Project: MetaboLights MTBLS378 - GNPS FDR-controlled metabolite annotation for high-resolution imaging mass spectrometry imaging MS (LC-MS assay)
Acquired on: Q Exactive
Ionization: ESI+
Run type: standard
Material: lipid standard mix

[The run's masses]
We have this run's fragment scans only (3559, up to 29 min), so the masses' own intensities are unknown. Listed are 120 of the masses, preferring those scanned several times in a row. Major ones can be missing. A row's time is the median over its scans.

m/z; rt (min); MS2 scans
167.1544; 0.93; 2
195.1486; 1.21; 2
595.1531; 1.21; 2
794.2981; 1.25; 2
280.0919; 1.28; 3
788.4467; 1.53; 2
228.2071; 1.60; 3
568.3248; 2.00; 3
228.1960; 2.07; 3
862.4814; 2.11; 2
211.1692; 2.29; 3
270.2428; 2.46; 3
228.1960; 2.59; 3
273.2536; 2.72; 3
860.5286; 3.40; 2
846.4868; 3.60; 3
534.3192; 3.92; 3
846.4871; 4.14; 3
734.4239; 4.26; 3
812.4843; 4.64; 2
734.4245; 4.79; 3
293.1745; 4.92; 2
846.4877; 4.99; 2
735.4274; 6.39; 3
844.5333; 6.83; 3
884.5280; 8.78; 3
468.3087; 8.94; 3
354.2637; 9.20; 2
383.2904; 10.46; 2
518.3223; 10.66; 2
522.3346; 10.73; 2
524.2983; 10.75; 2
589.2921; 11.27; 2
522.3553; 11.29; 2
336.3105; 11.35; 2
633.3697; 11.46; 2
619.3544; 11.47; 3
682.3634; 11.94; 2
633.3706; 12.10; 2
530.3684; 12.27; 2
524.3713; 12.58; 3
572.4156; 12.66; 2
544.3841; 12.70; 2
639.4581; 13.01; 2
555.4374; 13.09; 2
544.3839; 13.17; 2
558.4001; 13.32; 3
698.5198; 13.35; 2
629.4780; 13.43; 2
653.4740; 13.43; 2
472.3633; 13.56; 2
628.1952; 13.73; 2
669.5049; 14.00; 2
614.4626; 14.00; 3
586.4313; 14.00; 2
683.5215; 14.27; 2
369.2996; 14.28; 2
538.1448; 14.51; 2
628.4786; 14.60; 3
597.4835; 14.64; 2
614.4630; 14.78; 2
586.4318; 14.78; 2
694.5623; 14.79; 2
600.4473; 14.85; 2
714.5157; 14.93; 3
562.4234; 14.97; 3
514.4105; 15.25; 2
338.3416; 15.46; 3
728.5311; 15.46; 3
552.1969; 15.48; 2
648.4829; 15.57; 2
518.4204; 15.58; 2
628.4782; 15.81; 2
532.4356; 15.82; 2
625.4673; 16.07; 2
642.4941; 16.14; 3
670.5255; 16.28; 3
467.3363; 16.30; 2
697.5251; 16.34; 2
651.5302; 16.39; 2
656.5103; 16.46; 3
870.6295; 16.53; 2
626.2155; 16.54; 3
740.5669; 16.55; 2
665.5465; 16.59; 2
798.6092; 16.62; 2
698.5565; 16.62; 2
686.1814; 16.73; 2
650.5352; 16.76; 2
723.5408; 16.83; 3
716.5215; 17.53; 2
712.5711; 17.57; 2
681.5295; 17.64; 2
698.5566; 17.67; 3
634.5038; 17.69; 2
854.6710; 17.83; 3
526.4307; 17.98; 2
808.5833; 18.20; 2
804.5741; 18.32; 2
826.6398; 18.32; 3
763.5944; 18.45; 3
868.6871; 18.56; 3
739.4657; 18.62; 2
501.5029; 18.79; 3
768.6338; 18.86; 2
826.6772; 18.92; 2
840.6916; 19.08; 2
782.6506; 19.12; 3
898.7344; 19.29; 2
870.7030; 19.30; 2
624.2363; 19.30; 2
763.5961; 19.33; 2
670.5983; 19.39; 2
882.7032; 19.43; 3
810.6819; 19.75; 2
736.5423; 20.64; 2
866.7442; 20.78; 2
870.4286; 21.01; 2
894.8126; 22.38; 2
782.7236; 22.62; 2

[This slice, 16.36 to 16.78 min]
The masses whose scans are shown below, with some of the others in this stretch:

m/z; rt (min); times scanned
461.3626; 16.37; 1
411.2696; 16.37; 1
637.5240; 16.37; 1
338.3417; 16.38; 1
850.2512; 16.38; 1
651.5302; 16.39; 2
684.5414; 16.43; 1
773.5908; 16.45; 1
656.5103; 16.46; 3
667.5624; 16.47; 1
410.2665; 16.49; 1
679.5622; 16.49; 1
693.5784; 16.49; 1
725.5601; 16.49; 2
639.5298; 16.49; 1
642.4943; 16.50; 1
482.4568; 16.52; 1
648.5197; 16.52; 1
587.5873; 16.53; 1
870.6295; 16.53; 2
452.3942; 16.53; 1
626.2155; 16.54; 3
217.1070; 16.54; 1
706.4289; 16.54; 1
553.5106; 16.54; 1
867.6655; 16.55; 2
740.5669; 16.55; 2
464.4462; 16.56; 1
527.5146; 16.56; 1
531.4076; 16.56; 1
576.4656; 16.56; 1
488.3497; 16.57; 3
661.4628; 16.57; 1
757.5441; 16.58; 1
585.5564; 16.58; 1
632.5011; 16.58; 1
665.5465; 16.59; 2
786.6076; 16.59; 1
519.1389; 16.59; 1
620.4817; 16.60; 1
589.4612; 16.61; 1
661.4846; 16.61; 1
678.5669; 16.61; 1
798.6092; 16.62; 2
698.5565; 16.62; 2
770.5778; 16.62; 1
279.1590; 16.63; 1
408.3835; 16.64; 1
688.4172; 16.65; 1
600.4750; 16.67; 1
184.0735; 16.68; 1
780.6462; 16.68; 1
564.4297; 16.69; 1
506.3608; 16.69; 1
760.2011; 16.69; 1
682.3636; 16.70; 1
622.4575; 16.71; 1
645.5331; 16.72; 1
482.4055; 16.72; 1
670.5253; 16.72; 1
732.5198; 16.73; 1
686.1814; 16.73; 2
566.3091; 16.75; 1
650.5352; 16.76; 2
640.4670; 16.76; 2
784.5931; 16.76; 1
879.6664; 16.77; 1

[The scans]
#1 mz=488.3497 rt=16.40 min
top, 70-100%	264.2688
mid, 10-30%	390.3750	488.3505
Tentatively the lipid CerP 26:1;O2 (C26H52NO6P, [M+H-H2O]+).
Fragment ions: 264.2688: C18H34N+; 390.3750: C26H48NO+; 488.3505: precursor

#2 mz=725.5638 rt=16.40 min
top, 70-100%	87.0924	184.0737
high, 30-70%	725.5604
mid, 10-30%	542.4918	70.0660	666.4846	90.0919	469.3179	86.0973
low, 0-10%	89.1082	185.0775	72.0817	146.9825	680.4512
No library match. Formula: undetermined. By mass alone: 90.0919 C4H12NO+, 89.1082 C4H13N2+, 87.0924 C4H11N2+, 86.0973 C5H12N+.

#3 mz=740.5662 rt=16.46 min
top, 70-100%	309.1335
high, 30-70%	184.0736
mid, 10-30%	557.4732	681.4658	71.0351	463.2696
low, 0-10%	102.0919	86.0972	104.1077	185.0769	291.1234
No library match. Formula: undetermined. By mass alone: 102.0919 C5H12NO+, 86.0972 C5H12N+.

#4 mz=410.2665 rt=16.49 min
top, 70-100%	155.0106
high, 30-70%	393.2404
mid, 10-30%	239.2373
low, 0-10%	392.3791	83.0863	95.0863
Best ion formula, uncertain: C19H41NO6P+. This ion alone may not settle the call.
Fragment ions: 155.0106: C3H8O5P+; 239.2373: C16H31O+; 393.2404: C19H38O6P+

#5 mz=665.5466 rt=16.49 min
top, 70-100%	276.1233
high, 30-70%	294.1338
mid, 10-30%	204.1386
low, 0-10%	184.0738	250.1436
Best ion formula, uncertain: C39H73N2O6+.
Fragment ions: 204.1386: C13H18NO+; 250.1436: C14H20NO3+; 276.1233: C15H18NO4+; 294.1338: C15H20NO5+

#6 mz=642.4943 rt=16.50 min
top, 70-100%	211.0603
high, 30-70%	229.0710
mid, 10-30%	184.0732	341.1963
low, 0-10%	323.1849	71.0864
Ion C36H68NO8+, likely [M+NH4]+ of C36H64O8; structure open.
Fragment ions: 211.0603: C10H11O5+; 229.0710: C10H13O6+; 323.1849: C18H27O5+; 341.1963: C18H29O6+

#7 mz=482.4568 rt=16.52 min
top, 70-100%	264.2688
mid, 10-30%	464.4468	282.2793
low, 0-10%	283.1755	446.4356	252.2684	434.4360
[M+H]+ of Cer 18:1;O2/12:0, C30H59NO3 (rule-based lipid annotation).
Fragment ions: 252.2684: C17H34N+; 264.2688: C18H34N+; 282.2793: C18H36NO+; 446.4356: C30H56NO+; 464.4468: C30H58NO2+

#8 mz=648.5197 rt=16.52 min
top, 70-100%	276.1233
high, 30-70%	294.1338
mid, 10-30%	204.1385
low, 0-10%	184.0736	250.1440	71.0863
Best ion formula, uncertain: C39H70NO6+. This ion alone may not settle the call.
Fragment ions: 71.0863: C5H11+; 204.1385: C13H18NO+; 250.1440: C14H20NO3+; 276.1233: C15H18NO4+; 294.1338: C15H20NO5+

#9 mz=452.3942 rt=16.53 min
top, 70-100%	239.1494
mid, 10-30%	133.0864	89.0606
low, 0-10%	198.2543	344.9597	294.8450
Tentatively CCCCCCCCCCCCCCOCCOCCOCCOCCOCCO or a related isomer (C24H50O6, [M+NH4]+). Likely class: Organooxygen compounds.
Structure candidates for C24H50O6 [M+NH4]+, most likely first: CCCCCCCCCCCCCCOCCOCCOCCOCCOCCO: 0.42; other: 0.58
Fragment ions: 239.1494: C10H23O6+

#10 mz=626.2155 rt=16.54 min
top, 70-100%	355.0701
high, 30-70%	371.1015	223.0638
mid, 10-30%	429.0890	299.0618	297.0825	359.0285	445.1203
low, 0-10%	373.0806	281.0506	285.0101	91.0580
Reads as siloxane background ion.

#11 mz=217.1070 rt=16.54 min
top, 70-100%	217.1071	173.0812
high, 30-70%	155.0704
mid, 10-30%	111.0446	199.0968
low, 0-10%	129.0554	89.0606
[M+H]+ of C10H16O5; best candidate, uncertain: Lactone G (AA-DEG), O=C1CCCCC(=O)OCCOCCO1. A better scan would help confirm this.
Structure candidates for C10H16O5 [M+H]+, most likely first: Lactone G (AA-DEG), O=C1CCCCC(=O)OCCOCCO1: 0.58; other: 0.42
Fragment ions: 89.0606: C4H9O2+; 111.0446: C6H7O2+; 129.0554: C6H9O3+; 155.0704: C8H11O3+; 173.0812: C8H13O4+; 199.0968: C10H15O4+; 217.1071: precursor

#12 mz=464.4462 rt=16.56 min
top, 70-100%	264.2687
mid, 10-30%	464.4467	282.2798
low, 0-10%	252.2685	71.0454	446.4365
Comes out with scan 7, and together they fit one molecule, C30H59NO3, as [M+H]+ there and [M+H-H2O]+ here. The ion is then C30H58NO2+.
Fragment ions: 252.2685: C17H34N+; 264.2687: C18H34N+; 282.2798: C18H36NO+; 446.4365: C30H56NO+; 464.4467: precursor

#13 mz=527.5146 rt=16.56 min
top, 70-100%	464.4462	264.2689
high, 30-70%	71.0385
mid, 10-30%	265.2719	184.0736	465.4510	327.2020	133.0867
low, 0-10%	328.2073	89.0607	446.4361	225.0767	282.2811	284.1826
Likely the lipid Cer 32:1;O2 (C32H63NO3, [M+NH4]+).
Fragment ions: 264.2689: C18H34N+; 446.4361: C30H56NO+; 464.4462: C30H58NO2+

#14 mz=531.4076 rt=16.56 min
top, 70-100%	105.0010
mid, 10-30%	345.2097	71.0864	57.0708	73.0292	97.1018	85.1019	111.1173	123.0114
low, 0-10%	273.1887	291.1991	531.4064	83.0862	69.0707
Level 2: C30H58O5S | [M+H]+ | CCCCCCCCCCCCOC(=O)CCSCCC(=O)OCCCCCCC(O)CCCCC Branching and double-bond position are not determined by this spectrum.
Fragment ions: 71.0864: C5H11+; 73.0292: C3H5O2+; 83.0862: C6H11+; 85.1019: C6H13+; 97.1018: C7H13+; 105.0010: C3H5O2S+; 111.1173: C8H15+; 123.0114: C3H7O3S+; 273.1887: C15H29O2S+; 291.1991: C15H31O3S+; 345.2097: C18H33O4S+; 531.4064: precursor

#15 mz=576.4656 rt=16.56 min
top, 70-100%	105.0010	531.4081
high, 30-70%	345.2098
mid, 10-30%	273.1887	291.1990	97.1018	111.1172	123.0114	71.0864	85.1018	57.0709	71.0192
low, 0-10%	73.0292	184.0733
Ion C32H66NO5S+, likely [M+NH4]+ of C32H62O5S; structure open. Likely class: Carboxylic acids and derivatives.
Fragment ions: 57.0709: C4H9+; 71.0864: C5H11+; 73.0292: C3H5O2+; 85.1018: C6H13+; 97.1018: C7H13+; 105.0010: C3H5O2S+; 111.1172: C8H15+; 123.0114: C3H7O3S+; 273.1887: C15H29O2S+; 291.1990: C15H31O3S+; 531.4081: C30H59O5S+

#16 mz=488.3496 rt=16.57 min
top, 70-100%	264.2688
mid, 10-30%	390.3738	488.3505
Tentatively the lipid CerP 26:1;O2 (C26H52NO6P, [M+H-H2O]+).
Fragment ions: 264.2688: C18H34N+; 390.3738: C26H48NO+; 488.3505: precursor

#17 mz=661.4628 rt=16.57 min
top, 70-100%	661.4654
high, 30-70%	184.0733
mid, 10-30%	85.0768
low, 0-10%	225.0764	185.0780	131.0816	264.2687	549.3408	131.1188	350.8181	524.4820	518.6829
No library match. Formula: undetermined. By mass alone: 131.0816 C5H11N2O2+, 85.0768 C4H9N2+.

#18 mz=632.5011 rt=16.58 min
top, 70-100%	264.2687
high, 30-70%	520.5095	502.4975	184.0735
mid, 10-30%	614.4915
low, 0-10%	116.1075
Ion C35H71NO6P+, likely [M+H]+ of C35H70NO6P; structure open.
Structure candidates for C35H70NO6P [M+H]+, most likely first: CCCCCCCCCCCCCC=CC(O)C(COP(=O)(O)OC)NC(=O)CCCCCCCCCCCCCCC: 0.44; CCCCCCCCCCCCCC=CC(OC)C(COP(=O)(O)O)NC(=O)CCCCCCCCCCCCCCC: 0.06; other: 0.50
Fragment ions: 264.2687: C18H34N+; 502.4975: C34H64NO+; 520.5095: C34H66NO2+; 614.4915: C35H69NO5P+

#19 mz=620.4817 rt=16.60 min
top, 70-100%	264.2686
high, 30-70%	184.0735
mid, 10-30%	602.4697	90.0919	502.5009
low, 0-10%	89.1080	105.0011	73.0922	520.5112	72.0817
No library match. Formula candidates: C37H67NO4P+, score 0.16. By mass alone: 90.0919 C4H12NO+, 89.1080 C4H13N2+.

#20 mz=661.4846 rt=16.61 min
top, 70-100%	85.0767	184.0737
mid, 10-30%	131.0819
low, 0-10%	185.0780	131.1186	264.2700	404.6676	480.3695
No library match. Formula: undetermined. By mass alone: 131.0819 C5H11N2O2+, 85.0767 C4H9N2+.

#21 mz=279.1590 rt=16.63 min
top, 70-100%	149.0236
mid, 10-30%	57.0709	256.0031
Tentatively Dibutyl phthalate, CCCCOC(=O)c1ccccc1C(=O)OCCCC or a related isomer (C16H22O4, [M+H]+). Likely class: Benzene and substituted derivatives.
Fragment ions: 57.0709: C4H9+; 149.0236: C8H5O3+

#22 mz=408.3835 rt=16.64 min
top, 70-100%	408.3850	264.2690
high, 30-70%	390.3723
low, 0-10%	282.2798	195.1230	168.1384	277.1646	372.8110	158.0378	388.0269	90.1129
Ion C26H50NO2+, likely [M+H-H2O]+ of C26H51NO3; structure open. Likely class: Sphingolipids.
Fragment ions: 168.1384: C10H18NO+; 264.2690: C18H34N+; 282.2798: C18H36NO+; 408.3850: precursor

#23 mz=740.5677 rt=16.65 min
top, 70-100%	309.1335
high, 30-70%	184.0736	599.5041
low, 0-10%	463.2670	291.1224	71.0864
Best ion formula, uncertain: C39H80N3NaO6P+. This ion alone may not settle the call.

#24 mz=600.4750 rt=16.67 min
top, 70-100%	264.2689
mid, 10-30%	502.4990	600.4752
Likely the lipid CerP 34:1;O2 (C34H68NO6P, [M+H-H2O]+).
Fragment ions: 264.2689: C18H34N+; 502.4990: C34H64NO+; 600.4752: precursor

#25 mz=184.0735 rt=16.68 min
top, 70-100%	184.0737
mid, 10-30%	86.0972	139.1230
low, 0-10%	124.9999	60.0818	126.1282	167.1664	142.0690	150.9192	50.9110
The ion is C5H15NO4P+. Likely class: Organonitrogen compounds.
Structure candidates for C5H14NO4P [M]+, most likely first: Phosphocholine, C[N+](C)(C)CCOP(=O)([O-])O: 0.44; other: 0.56
Fragment ions: 60.0818: C3H10N+; 86.0972: C5H12N+; 124.9999: C2H6O4P+

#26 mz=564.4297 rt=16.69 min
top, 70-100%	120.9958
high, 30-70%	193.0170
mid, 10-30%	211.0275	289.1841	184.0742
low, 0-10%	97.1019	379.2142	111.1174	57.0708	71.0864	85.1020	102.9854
Ion C30H62NO6S+, likely [M+NH4]+ of C30H58O6S; structure open. Likely class: Carboxylic acids and derivatives.
Structure candidates for C30H58O6S [M+NH4]+, most likely first: Propanoic acid, 3,3'-sulfonylbis-, didodecyl ester, CCCCCCCCCCCCOC(=O)CCS(=O)(=O)CCC(=O)OCCCCCCCCCCCC: 0.50; CC(C)CCCCCCCCCOC(=O)CCS(=O)(=O)CCC(=O)OCCCCCCCCCC(C)C (in silico): 0.04; other: 0.46
Fragment ions: 57.0708: C4H9+; 71.0864: C5H11+; 85.1020: C6H13+; 97.1019: C7H13+; 111.1174: C8H15+; 120.9958: C3H5O3S+; 193.0170: C6H9O5S+; 211.0275: C6H11O6S+; 289.1841: C15H29O3S+

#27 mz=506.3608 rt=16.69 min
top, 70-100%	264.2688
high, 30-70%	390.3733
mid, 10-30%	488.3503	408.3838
Likely the lipid CerP 26:1;O2 (C26H52NO6P, [M+H]+).
Fragment ions: 264.2688: C18H34N+; 408.3838: C26H50NO2+; 488.3503: C26H51NO5P+

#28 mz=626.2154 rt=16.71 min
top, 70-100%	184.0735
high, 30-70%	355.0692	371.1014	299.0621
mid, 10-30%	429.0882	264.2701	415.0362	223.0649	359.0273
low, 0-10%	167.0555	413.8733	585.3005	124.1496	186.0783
Reads as siloxane background ion.

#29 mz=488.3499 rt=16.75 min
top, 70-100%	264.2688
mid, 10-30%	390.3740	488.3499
Tentatively the lipid CerP 26:1;O2 (C26H52NO6P, [M+H-H2O]+).
Fragment ions: 264.2688: C18H34N+; 390.3740: C26H48NO+; 488.3499: precursor

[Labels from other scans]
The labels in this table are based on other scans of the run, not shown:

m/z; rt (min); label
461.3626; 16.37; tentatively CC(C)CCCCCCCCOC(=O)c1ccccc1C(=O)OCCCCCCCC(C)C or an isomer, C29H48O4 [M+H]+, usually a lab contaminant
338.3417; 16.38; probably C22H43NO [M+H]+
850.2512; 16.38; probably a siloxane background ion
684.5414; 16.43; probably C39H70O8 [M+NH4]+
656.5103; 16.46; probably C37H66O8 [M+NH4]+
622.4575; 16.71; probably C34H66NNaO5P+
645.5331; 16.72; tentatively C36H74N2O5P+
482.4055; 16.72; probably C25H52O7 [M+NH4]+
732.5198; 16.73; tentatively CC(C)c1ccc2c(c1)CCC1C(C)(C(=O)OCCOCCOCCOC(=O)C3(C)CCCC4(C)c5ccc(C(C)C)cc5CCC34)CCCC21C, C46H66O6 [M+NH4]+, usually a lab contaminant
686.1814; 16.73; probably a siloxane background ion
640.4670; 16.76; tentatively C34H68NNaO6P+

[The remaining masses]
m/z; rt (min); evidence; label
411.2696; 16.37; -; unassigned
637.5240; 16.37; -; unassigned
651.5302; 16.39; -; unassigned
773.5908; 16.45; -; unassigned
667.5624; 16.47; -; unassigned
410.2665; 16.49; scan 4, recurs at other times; tentatively C19H41NO6P+ (perhaps background, or a peak's tail)
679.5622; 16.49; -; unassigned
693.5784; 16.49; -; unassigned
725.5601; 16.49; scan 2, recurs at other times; unassigned (perhaps background, or a peak's tail)
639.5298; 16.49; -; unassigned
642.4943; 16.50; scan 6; probably C36H64O8 [M+NH4]+
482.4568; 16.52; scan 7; Cer 18:1;O2/12:0, C30H59NO3 [M+H]+
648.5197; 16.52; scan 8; tentatively C39H70NO6+
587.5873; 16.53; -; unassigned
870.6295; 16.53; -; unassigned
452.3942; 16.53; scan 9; tentatively CCCCCCCCCCCCCCOCCOCCOCCOCCOCCO or an isomer, C24H50O6 [M+NH4]+, usually a lab contaminant
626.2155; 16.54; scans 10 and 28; probably a siloxane background ion
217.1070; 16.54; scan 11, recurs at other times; tentatively Lactone G (AA-DEG), C10H16O5 [M+H]+, usually a lab contaminant (perhaps background, or a peak's tail)
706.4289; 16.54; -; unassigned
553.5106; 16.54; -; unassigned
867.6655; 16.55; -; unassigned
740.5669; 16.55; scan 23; tentatively C39H80N3NaO6P+
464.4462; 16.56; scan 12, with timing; probably [M+H-H2O]+ of the molecule that gives 482.4568 (Cer 18:1;O2/12:0)
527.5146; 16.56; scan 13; likely Cer 32:1;O2, C32H63NO3 [M+NH4]+
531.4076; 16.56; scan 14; putatively CCCCCCCCCCCCOC(=O)CCSCCC(=O)OCCCCCCC(O)CCCCC or an isomer, C30H58O5S [M+H]+, usually a lab contaminant
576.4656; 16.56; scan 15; probably C32H62O5S [M+NH4]+
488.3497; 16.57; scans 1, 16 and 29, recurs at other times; tentatively CerP 26:1;O2, C26H52NO6P [M+H-H2O]+, often an added standard (perhaps background, or a peak's tail)
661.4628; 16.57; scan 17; unassigned
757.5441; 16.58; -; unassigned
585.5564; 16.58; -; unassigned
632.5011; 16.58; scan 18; probably C35H70NO6P [M+H]+
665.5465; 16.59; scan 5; tentatively C39H73N2O6+
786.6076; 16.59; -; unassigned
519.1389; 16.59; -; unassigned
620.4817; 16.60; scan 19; unassigned
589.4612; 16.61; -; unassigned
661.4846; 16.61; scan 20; unassigned
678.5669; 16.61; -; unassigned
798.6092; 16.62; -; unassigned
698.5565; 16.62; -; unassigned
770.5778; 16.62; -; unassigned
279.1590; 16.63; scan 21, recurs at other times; tentatively Dibutyl phthalate or an isomer, C16H22O4 [M+H]+, usually a lab contaminant (perhaps background, or a peak's tail)
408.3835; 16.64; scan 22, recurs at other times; probably C26H51NO3 [M+H-H2O]+ (perhaps background, or a peak's tail)
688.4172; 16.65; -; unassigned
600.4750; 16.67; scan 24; likely CerP 34:1;O2, C34H68NO6P [M+H-H2O]+
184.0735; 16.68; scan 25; C5H15NO4P+
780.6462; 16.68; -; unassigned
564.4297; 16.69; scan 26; probably C30H58O6S [M+NH4]+
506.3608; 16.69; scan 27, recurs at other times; likely CerP 26:1;O2, C26H52NO6P [M+H]+, often an added standard (perhaps background, or a peak's tail)
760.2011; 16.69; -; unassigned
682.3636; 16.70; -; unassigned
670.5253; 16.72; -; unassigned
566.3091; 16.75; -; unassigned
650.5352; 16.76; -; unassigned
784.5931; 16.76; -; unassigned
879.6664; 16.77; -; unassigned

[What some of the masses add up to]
- At 16.52 min, 2 masses probably come from one molecule, Cer 18:1;O2/12:0 (C30H59NO3): 482.4568 [M+H]+ and 464.4462 [M+H-H2O]+.